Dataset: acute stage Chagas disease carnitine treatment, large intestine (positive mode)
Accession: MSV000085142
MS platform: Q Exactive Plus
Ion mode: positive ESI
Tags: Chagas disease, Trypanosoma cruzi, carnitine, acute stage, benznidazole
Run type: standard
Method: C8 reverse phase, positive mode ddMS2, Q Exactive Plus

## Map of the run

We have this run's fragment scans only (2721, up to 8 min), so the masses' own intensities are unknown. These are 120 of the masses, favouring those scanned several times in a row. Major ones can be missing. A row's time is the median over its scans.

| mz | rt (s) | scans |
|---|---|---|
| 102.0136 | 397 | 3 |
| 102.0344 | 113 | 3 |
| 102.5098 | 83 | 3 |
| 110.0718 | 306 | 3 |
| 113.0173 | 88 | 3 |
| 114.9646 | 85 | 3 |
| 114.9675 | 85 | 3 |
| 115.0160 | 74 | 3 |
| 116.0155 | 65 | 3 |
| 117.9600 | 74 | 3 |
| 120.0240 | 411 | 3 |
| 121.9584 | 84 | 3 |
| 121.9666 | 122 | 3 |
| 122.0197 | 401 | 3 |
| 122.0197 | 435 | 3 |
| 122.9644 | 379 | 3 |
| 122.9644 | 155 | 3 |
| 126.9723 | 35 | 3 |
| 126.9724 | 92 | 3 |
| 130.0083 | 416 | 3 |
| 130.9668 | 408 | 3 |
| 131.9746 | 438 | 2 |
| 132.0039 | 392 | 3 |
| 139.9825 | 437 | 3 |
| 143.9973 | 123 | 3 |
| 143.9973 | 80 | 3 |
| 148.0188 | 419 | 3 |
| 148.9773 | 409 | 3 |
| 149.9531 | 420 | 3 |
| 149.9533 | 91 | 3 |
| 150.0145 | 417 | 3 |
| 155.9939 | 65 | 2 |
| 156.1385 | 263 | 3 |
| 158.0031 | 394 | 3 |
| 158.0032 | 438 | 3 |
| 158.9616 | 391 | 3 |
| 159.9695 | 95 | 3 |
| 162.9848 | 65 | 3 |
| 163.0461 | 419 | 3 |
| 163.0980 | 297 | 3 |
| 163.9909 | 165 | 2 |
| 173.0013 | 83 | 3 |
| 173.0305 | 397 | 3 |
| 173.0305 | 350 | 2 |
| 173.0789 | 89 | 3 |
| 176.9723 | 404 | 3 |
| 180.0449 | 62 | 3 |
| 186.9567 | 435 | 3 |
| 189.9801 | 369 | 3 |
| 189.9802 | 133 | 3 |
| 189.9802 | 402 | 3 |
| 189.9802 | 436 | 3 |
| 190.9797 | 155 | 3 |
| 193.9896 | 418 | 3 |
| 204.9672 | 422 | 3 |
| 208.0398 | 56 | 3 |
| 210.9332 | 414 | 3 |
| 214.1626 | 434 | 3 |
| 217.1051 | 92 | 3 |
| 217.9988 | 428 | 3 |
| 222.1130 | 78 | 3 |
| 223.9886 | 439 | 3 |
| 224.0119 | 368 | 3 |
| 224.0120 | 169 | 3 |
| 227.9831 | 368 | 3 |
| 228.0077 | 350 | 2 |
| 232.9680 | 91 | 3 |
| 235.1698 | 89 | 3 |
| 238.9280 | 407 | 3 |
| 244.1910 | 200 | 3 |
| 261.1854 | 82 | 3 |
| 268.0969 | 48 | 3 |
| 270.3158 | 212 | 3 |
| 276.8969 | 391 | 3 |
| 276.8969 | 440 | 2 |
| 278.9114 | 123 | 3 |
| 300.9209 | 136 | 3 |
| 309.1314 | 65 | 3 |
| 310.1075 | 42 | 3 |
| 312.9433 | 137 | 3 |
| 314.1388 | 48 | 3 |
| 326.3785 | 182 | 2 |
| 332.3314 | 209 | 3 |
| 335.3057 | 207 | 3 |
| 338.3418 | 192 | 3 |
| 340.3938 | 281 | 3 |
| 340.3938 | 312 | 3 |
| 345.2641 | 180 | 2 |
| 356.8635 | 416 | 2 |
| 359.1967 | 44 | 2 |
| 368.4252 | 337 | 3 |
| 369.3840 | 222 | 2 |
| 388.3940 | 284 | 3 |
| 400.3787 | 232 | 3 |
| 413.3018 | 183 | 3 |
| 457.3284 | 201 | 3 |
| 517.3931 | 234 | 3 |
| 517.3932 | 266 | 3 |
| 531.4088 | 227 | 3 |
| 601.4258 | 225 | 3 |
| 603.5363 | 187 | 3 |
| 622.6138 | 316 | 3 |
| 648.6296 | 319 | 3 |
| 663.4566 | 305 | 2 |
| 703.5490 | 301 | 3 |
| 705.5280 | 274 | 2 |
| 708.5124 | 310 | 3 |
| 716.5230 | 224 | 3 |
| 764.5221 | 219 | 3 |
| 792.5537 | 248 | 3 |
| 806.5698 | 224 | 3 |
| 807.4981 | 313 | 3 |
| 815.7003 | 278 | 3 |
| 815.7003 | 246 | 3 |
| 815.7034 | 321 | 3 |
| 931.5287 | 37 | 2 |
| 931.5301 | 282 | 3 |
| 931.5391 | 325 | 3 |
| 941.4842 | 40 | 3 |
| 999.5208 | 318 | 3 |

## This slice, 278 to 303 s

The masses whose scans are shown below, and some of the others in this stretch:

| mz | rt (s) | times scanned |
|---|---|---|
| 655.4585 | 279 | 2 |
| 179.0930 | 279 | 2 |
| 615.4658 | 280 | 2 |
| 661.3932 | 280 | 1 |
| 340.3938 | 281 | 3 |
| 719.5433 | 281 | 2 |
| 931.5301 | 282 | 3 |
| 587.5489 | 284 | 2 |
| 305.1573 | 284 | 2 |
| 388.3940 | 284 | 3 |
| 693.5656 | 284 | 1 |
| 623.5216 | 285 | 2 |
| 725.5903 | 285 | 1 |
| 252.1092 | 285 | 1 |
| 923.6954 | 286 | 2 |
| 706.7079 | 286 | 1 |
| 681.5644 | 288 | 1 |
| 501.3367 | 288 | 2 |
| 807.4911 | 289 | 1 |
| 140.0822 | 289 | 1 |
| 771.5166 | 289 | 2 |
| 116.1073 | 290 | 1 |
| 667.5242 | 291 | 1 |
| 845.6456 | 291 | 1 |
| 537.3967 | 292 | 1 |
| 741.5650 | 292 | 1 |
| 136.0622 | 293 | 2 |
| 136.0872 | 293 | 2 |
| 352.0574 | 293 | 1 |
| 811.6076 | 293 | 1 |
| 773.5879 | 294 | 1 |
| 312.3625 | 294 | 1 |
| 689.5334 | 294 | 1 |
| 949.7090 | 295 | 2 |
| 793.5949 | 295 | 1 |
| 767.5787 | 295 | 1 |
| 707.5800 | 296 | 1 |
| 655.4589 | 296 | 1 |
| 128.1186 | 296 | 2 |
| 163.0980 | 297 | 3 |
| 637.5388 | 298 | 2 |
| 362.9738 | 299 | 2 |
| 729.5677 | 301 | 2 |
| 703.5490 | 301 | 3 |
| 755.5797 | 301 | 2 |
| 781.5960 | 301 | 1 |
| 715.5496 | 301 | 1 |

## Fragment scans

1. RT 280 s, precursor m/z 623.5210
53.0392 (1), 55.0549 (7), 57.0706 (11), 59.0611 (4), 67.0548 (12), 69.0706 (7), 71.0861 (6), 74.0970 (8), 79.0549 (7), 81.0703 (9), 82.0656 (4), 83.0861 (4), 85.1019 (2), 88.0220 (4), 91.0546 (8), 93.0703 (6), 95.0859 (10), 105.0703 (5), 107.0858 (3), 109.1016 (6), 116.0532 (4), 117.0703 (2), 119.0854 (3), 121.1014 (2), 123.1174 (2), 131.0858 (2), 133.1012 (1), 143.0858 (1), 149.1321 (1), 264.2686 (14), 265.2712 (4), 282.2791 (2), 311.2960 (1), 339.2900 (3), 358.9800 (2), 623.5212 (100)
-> By mass alone: 143.0858 C11H11+, 133.1012 C10H13+, 131.0858 C10H11+, 123.1174 C9H15+, 121.1014 C9H13+, 119.0854 C9H11+, 117.0703 C9H9+, 109.1016 C8H13+, 107.0858 C8H11+, 105.0703 C8H9+, 95.0859 C7H11+, 93.0703 C7H9+, 91.0546 C7H7+, 85.1019 C6H13+, 83.0861 C6H11+, 82.0656 C5H8N+, 81.0703 C6H9+, 79.0549 C6H7+, 74.0970 C4H12N+, 71.0861 C5H11+, 69.0706 C5H9+, 67.0548 C5H7+, 59.0611 C2H7N2+, 57.0706 C4H9+, 55.0549 C4H7+, 53.0392 C4H5+. Ranked ion formulas (unconfirmed): C33H71N2O8+ 0.12.

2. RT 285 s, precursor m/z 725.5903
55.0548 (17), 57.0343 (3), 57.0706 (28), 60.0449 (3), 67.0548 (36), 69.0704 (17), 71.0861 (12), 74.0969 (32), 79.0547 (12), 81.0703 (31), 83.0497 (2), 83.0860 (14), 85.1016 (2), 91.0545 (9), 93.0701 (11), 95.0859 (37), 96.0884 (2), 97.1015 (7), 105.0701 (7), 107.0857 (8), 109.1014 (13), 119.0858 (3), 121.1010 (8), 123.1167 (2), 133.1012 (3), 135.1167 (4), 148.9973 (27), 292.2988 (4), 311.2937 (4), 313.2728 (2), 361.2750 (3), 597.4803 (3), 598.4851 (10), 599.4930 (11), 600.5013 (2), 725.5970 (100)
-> By mass alone: 135.1167 C10H15+, 133.1012 C10H13+, 123.1167 C9H15+, 121.1010 C9H13+, 119.0858 C9H11+, 109.1014 C8H13+, 107.0857 C8H11+, 105.0701 C8H9+, 97.1015 C7H13+, 95.0859 C7H11+, 93.0701 C7H9+, 91.0545 C7H7+, 85.1016 C6H13+, 83.0860 C6H11+, 83.0497 C5H7O+, 81.0703 C6H9+, 79.0547 C6H7+, 74.0969 C4H12N+, 71.0861 C5H11+, 69.0704 C5H9+, 67.0548 C5H7+, 60.0449 C2H6NO+, 57.0706 C4H9+, 57.0343 C3H5O+, 55.0548 C4H7+.

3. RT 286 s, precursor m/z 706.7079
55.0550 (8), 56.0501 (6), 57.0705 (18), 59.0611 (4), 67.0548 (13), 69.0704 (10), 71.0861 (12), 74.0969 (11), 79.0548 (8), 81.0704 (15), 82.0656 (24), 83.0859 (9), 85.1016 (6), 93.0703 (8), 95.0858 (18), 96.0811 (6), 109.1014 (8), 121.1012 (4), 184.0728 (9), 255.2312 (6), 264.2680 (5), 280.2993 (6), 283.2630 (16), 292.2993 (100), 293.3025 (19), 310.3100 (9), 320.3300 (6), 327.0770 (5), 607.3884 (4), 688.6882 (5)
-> Likely formula C46H91NO3 ([M+H]+, ion C46H92NO3+). Likely class: Sphingolipids.
Peak assignments: 310.3100: C20H40NO+ | 292.2993: C20H38N+ | 283.2630: C18H35O2+ | 280.2993: C19H38N+ | 264.2680: C18H34N+ | 121.1012: C9H13+ | 109.1014: C8H13+ | 96.0811: C6H10N+ | 95.0858: C7H11+ | 93.0703: C7H9+ | 85.1016: C6H13+ | 83.0859: C6H11+ | 82.0656: C5H8N+ | 81.0704: C6H9+ | 79.0548: C6H7+ | 74.0969: C4H12N+ | 71.0861: C5H11+ | 69.0704: C5H9+ | 67.0548: C5H7+ | 57.0705: C4H9+ | 56.0501: C3H6N+ | 55.0550: C4H7+

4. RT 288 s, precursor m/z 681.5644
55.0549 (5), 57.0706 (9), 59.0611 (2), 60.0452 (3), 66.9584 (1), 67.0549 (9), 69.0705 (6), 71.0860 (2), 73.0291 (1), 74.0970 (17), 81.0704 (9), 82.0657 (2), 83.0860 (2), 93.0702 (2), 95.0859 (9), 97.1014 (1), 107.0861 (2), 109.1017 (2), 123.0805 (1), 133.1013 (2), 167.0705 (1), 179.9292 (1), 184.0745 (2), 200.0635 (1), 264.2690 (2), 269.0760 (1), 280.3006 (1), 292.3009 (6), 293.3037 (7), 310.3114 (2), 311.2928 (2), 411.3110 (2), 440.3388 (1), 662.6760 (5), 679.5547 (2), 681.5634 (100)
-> By mass alone: 133.1013 C10H13+, 123.0805 C8H11O+, 109.1017 C8H13+, 107.0861 C8H11+, 97.1014 C7H13+, 95.0859 C7H11+, 93.0702 C7H9+, 83.0860 C6H11+, 82.0657 C5H8N+, 81.0704 C6H9+, 74.0970 C4H12N+, 73.0291 C3H5O2+, 71.0860 C5H11+, 69.0705 C5H9+, 67.0549 C5H7+, 60.0452 C2H6NO+, 59.0611 C2H7N2+, 57.0706 C4H9+, 55.0549 C4H7+.

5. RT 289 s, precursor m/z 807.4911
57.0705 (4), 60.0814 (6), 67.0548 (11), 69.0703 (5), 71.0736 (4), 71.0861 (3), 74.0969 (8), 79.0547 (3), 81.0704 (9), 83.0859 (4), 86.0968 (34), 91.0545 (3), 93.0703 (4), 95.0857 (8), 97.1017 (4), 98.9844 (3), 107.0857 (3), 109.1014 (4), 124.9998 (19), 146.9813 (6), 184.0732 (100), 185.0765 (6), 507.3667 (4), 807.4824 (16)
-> By mass alone: 95.0857 C7H11+, 86.0968 C5H12N+, 81.0704 C6H9+, 74.0969 C4H12N+, 67.0548 C5H7+, 60.0814 C3H10N+.

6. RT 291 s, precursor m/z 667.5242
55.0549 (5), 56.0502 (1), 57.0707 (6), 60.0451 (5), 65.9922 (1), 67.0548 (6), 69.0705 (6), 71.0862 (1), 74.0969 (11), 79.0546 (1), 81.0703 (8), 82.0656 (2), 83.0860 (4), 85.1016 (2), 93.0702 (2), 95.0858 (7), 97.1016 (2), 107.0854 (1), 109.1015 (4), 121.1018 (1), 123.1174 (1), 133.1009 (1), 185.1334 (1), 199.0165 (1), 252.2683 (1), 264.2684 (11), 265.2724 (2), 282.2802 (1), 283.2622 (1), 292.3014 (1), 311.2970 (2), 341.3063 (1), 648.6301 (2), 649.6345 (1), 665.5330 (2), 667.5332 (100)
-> By mass alone: 133.1009 C10H13+, 123.1174 C9H15+, 121.1018 C9H13+, 109.1015 C8H13+, 107.0854 C8H11+, 97.1016 C7H13+, 95.0858 C7H11+, 93.0702 C7H9+, 85.1016 C6H13+, 83.0860 C6H11+, 82.0656 C5H8N+, 81.0703 C6H9+, 79.0546 C6H7+, 74.0969 C4H12N+, 71.0862 C5H11+, 69.0705 C5H9+, 67.0548 C5H7+, 60.0451 C2H6NO+, 57.0707 C4H9+, 56.0502 C3H6N+, 55.0549 C4H7+. Ranked ion formulas (unconfirmed): C38H71N2O7+ 0.09.

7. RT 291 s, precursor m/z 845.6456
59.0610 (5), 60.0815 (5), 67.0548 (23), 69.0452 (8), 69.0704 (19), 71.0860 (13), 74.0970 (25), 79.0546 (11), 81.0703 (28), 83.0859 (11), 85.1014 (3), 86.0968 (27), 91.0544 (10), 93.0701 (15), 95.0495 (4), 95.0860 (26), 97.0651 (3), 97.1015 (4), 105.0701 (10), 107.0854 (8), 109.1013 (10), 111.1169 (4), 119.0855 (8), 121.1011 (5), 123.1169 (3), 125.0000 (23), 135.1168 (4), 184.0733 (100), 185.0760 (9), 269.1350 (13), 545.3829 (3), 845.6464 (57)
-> By mass alone: 119.0855 C9H11+, 109.1013 C8H13+, 107.0854 C8H11+, 105.0701 C8H9+, 95.0860 C7H11+, 93.0701 C7H9+, 91.0544 C7H7+, 86.0968 C5H12N+, 83.0859 C6H11+, 81.0703 C6H9+, 79.0546 C6H7+, 74.0970 C4H12N+, 71.0860 C5H11+, 69.0704 C5H9+, 69.0452 C3H5N2+, 67.0548 C5H7+.

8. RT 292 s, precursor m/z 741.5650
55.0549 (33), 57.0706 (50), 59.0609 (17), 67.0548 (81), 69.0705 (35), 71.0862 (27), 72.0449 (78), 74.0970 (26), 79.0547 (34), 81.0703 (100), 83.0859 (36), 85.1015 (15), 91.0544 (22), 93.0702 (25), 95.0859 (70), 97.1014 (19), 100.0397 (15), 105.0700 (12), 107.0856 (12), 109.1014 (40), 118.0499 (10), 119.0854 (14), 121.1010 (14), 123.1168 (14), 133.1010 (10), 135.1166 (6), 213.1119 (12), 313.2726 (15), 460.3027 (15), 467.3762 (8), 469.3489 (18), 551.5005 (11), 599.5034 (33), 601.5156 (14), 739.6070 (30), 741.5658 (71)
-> By mass alone: 135.1166 C10H15+, 133.1010 C10H13+, 123.1168 C9H15+, 121.1010 C9H13+, 119.0854 C9H11+, 118.0499 C4H8NO3+, 109.1014 C8H13+, 107.0856 C8H11+, 105.0700 C8H9+, 100.0397 C4H6NO2+, 97.1014 C7H13+, 95.0859 C7H11+, 93.0702 C7H9+, 91.0544 C7H7+, 85.1015 C6H13+, 83.0859 C6H11+, 81.0703 C6H9+, 79.0547 C6H7+, 74.0970 C4H12N+, 72.0449 C3H6NO+, 71.0862 C5H11+, 69.0705 C5H9+, 67.0548 C5H7+, 59.0609 C2H7N2+, 57.0706 C4H9+, 55.0549 C4H7+. Ranked ion formulas (unconfirmed): C41H77N2O9+ 0.12.

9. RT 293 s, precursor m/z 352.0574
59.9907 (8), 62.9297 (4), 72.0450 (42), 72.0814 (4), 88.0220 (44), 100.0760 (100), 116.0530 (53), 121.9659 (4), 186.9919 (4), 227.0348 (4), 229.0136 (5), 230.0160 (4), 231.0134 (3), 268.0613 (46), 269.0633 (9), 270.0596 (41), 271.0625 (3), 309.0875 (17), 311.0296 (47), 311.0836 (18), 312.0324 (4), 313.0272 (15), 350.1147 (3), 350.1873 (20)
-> The ion is best explained as C15H12F2N3O3S+.
Peak assignments: 311.0296: C13H9F2N2O3S+ (loss of C2H3N) | 270.0596: C15H12NO2S+ (loss of F2N2O) | 268.0613: C13H12F2NOS+ (loss of C2N2O2) | 229.0136: C10H7F2O2S+ (loss of C5H5N3O) | 227.0348: C11H9F2OS+ (loss of C4H3N3O2) | 88.0220: C3H6NS+ | 72.0450: C3H6NO+ | 59.9907: CH2NS+

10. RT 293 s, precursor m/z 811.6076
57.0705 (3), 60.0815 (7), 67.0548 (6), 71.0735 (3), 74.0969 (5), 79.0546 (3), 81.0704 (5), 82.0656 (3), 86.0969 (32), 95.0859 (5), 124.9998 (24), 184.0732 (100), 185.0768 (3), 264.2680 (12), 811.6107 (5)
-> By mass alone: 95.0859 C7H11+, 86.0969 C5H12N+, 81.0704 C6H9+, 67.0548 C5H7+, 60.0815 C3H10N+.

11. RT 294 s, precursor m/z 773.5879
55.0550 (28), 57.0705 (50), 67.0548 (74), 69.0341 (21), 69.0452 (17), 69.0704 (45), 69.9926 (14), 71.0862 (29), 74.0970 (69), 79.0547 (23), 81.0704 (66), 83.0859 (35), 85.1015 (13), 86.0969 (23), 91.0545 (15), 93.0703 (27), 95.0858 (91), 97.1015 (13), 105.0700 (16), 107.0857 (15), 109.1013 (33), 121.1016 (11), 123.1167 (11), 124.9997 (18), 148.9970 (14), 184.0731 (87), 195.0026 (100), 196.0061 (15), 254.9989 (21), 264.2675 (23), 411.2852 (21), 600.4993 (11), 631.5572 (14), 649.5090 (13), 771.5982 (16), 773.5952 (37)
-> By mass alone: 123.1167 C9H15+, 121.1016 C9H13+, 109.1013 C8H13+, 107.0857 C8H11+, 105.0700 C8H9+, 97.1015 C7H13+, 95.0858 C7H11+, 93.0703 C7H9+, 91.0545 C7H7+, 86.0969 C5H12N+, 85.1015 C6H13+, 83.0859 C6H11+, 81.0704 C6H9+, 79.0547 C6H7+, 74.0970 C4H12N+, 71.0862 C5H11+, 69.0704 C5H9+, 69.0452 C3H5N2+, 69.0341 C4H5O+, 67.0548 C5H7+, 57.0705 C4H9+, 55.0550 C4H7+.

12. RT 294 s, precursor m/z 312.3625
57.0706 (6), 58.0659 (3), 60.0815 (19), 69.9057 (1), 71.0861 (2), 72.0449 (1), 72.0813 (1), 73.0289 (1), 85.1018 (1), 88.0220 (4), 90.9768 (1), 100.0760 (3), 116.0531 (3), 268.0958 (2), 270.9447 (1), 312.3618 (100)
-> [M]+ of C21H46N; a weak lead is trimethyl(octadecyl)azanium, CCCCCCCCCCCCCCCCCC[N+](C)(C)C or something close to it. Likely class: Organonitrogen compounds.
Peak assignments: 312.3618: precursor | 85.1018: C6H13+ | 72.0813: C4H10N+ | 71.0861: C5H11+ | 60.0815: C3H10N+ | 58.0659: C3H8N+ | 57.0706: C4H9+

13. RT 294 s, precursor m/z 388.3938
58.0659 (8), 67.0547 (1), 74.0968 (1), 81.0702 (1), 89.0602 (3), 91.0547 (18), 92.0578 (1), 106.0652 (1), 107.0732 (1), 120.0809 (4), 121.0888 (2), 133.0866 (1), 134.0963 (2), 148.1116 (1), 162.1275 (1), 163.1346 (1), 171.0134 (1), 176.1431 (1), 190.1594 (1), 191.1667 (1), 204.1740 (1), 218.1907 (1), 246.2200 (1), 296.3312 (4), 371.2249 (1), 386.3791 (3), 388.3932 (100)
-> N-Benzyldimethylstearyl ammonium, CCCCCCCCCCCCCCCCCC[N+](C)(C)Cc1ccccc1 or a close isomer (C27H50N, [M]+). Likely class: Benzene and substituted derivatives.
Peak assignments: 388.3932: precursor | 296.3312: C20H42N+ (loss of C7H8) | 162.1275: C11H16N+ | 148.1116: C10H14N+ | 134.0963: C9H12N+ | 121.0888: C8H11N+• | 120.0809: C8H10N+ | 106.0652: C7H8N+ | 91.0547: C7H7+ | 74.0968: C4H12N+ | 58.0659: C3H8N+

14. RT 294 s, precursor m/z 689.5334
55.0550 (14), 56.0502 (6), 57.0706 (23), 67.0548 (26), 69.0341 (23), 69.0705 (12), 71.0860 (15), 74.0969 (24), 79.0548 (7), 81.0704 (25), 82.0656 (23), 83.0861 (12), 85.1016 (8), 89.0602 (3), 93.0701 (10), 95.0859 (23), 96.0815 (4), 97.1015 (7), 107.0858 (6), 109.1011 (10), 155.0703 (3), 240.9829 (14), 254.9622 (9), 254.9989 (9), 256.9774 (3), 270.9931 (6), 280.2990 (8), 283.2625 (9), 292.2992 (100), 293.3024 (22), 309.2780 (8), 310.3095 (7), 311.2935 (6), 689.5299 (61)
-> By mass alone: 109.1011 C8H13+, 107.0858 C8H11+, 97.1015 C7H13+, 95.0859 C7H11+, 93.0701 C7H9+, 85.1016 C6H13+, 83.0861 C6H11+, 82.0656 C5H8N+, 81.0704 C6H9+, 79.0548 C6H7+, 74.0969 C4H12N+, 71.0860 C5H11+, 69.0705 C5H9+, 69.0341 C4H5O+, 67.0548 C5H7+, 57.0706 C4H9+, 56.0502 C3H6N+, 55.0550 C4H7+.

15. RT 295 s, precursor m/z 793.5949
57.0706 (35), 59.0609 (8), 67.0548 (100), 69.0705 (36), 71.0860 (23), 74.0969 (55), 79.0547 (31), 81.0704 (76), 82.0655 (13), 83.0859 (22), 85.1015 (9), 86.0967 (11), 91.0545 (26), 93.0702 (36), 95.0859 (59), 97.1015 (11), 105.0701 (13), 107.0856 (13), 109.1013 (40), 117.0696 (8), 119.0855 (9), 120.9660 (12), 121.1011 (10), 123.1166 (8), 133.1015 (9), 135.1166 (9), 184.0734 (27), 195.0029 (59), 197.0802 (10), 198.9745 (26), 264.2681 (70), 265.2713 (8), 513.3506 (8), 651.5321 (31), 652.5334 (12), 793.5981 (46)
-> A weak lead: PC O-38:6, C46H82NO7P, [M+H]+. The selected precursor is its M+1 isotope peak.

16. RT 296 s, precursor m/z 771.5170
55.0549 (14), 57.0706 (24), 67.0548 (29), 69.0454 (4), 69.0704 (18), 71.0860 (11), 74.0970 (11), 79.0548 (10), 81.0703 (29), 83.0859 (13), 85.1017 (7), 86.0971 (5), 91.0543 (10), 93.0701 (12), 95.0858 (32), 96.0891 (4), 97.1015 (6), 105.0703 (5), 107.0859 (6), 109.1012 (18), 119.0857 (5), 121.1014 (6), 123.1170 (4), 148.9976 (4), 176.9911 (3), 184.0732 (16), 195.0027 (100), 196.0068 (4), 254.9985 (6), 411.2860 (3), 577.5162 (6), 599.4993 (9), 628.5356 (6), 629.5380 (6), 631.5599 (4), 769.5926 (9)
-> Best ion formula, uncertain: C40H77NaO10P+.
Peak assignments: 629.5380: C37H73O7+ (loss of C3H4NaO3P) | 577.5162: C35H70NaO4+ (loss of C5H7O6P) | 195.0027: C3H9NaO6P+ | 123.1170: C9H15+ | 121.1014: C9H13+ | 119.0857: C9H11+ | 109.1012: C8H13+ | 107.0859: C8H11+ | 105.0703: C8H9+ | 97.1015: C7H13+ | 95.0858: C7H11+ | 93.0701: C7H9+ | 91.0543: C7H7+ | 85.1017: C6H13+ | 83.0859: C6H11+ | 81.0703: C6H9+ | 79.0548: C6H7+ | 71.0860: C5H11+ | 69.0704: C5H9+ | 67.0548: C5H7+ | 57.0706: C4H9+ | 55.0549: C4H7+

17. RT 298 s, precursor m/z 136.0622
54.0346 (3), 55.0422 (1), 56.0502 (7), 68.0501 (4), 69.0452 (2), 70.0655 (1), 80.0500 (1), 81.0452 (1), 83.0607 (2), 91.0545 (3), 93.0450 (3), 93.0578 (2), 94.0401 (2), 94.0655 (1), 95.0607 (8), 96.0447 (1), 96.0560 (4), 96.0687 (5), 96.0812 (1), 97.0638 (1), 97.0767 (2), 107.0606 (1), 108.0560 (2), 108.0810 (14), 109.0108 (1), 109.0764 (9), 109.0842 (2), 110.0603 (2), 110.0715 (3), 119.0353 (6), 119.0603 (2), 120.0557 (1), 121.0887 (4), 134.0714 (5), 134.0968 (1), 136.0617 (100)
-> Composition C5H6N5+; not identified further.

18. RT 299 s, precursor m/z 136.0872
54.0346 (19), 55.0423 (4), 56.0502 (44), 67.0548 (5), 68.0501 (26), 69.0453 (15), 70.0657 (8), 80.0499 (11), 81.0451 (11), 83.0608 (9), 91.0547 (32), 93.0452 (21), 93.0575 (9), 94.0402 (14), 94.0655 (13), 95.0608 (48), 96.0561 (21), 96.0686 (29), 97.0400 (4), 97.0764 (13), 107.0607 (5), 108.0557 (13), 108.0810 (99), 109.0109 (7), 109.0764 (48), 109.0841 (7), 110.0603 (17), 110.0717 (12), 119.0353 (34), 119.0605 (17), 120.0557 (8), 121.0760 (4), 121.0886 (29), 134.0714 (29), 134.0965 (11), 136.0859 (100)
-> Composition C7H10N3+; not identified further.
Peak assignments: 136.0859: precursor | 120.0557: C6H6N3+ (loss of CH4) | 119.0605: C7H7N2+ (loss of NH3) | 110.0717: C5H8N3+ (loss of C2H2) | 109.0764: C6H9N2+ (loss of HCN) | 108.0557: C5H6N3+ (loss of C2H4) | 107.0607: C6H7N2+ (loss of CH3N) | 97.0764: C5H9N2+ (loss of C2HN) | 96.0561: C4H6N3+ (loss of C3H4) | 95.0608: C5H7N2+ (loss of C2H3N) | 94.0655: C6H8N+ (loss of CH2N2) | 94.0402: C4H4N3+ (loss of C3H6) | 93.0452: C5H5N2+ (loss of C2H5N) | 83.0608: C4H7N2+ (loss of C3H3N) | 81.0451: C4H5N2+ (loss of C3H5N) | 80.0499: C5H6N+ (loss of C2H4N2) | 70.0657: C4H8N+ (loss of C3H2N2) | 69.0453: C3H5N2+ (loss of C4H5N) | 68.0501: C4H6N+ (loss of C3H4N2) | 67.0548: C5H7+ (loss of C2H3N3) | 56.0502: C3H6N+ (loss of C4H4N2) | 54.0346: C3H4N+ (loss of C4H6N2)

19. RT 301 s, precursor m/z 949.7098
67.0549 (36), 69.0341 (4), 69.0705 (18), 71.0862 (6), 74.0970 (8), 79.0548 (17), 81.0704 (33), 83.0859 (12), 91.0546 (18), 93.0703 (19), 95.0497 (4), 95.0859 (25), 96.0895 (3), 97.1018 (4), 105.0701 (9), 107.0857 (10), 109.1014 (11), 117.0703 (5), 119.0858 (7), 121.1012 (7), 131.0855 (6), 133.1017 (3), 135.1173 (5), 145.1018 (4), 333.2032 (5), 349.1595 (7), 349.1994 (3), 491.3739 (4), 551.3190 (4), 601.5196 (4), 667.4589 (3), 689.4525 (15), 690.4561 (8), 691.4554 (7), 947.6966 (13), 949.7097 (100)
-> By mass alone: 145.1018 C11H13+, 135.1173 C10H15+, 133.1017 C10H13+, 131.0855 C10H11+, 121.1012 C9H13+, 119.0858 C9H11+, 117.0703 C9H9+, 109.1014 C8H13+, 107.0857 C8H11+, 105.0701 C8H9+, 97.1018 C7H13+, 95.0859 C7H11+, 95.0497 C6H7O+, 93.0703 C7H9+, 91.0546 C7H7+, 83.0859 C6H11+, 81.0704 C6H9+, 79.0548 C6H7+, 74.0970 C4H12N+, 71.0862 C5H11+, 69.0705 C5H9+, 69.0341 C4H5O+, 67.0549 C5H7+.

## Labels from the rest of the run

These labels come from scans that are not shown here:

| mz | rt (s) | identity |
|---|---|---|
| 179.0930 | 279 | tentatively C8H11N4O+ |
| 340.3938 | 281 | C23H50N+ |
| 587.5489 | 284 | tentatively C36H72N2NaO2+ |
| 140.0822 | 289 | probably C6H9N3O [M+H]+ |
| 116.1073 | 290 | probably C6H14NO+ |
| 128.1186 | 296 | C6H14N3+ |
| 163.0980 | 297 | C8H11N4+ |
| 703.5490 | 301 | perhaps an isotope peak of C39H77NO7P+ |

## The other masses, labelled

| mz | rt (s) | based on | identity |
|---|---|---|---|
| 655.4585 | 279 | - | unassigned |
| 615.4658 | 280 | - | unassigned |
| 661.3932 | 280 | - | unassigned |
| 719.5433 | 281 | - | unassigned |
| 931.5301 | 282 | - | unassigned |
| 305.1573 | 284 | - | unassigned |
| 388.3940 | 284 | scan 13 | N-Benzyldimethylstearyl ammonium or an isomer, C27H50N [M]+, usually a lab contaminant |
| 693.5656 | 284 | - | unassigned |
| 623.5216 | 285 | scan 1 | unassigned |
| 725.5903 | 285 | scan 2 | unassigned |
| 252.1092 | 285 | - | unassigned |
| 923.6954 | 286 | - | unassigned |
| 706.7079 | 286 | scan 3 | probably C46H91NO3 [M+H]+ |
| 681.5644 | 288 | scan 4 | unassigned |
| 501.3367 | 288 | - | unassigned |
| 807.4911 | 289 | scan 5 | unassigned |
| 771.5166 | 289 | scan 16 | tentatively C40H77NaO10P+ |
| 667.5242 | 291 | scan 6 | unassigned |
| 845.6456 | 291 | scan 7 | unassigned |
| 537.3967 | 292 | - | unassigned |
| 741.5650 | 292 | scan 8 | unassigned |
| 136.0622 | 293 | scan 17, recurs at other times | probably C5H6N5+ (perhaps background, or a peak's tail) |
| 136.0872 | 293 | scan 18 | C7H10N3+ |
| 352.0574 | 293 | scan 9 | C15H12F2N3O3S+ |
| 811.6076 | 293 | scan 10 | unassigned |
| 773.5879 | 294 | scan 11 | unassigned |
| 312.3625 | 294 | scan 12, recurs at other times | tentatively trimethyl(octadecyl)azanium or an isomer, C21H46N [M]+, usually a lab contaminant (perhaps background, or a peak's tail) |
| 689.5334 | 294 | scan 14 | unassigned |
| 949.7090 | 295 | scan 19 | unassigned |
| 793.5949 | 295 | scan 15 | perhaps an isotope peak of C46H83NO7P+ |
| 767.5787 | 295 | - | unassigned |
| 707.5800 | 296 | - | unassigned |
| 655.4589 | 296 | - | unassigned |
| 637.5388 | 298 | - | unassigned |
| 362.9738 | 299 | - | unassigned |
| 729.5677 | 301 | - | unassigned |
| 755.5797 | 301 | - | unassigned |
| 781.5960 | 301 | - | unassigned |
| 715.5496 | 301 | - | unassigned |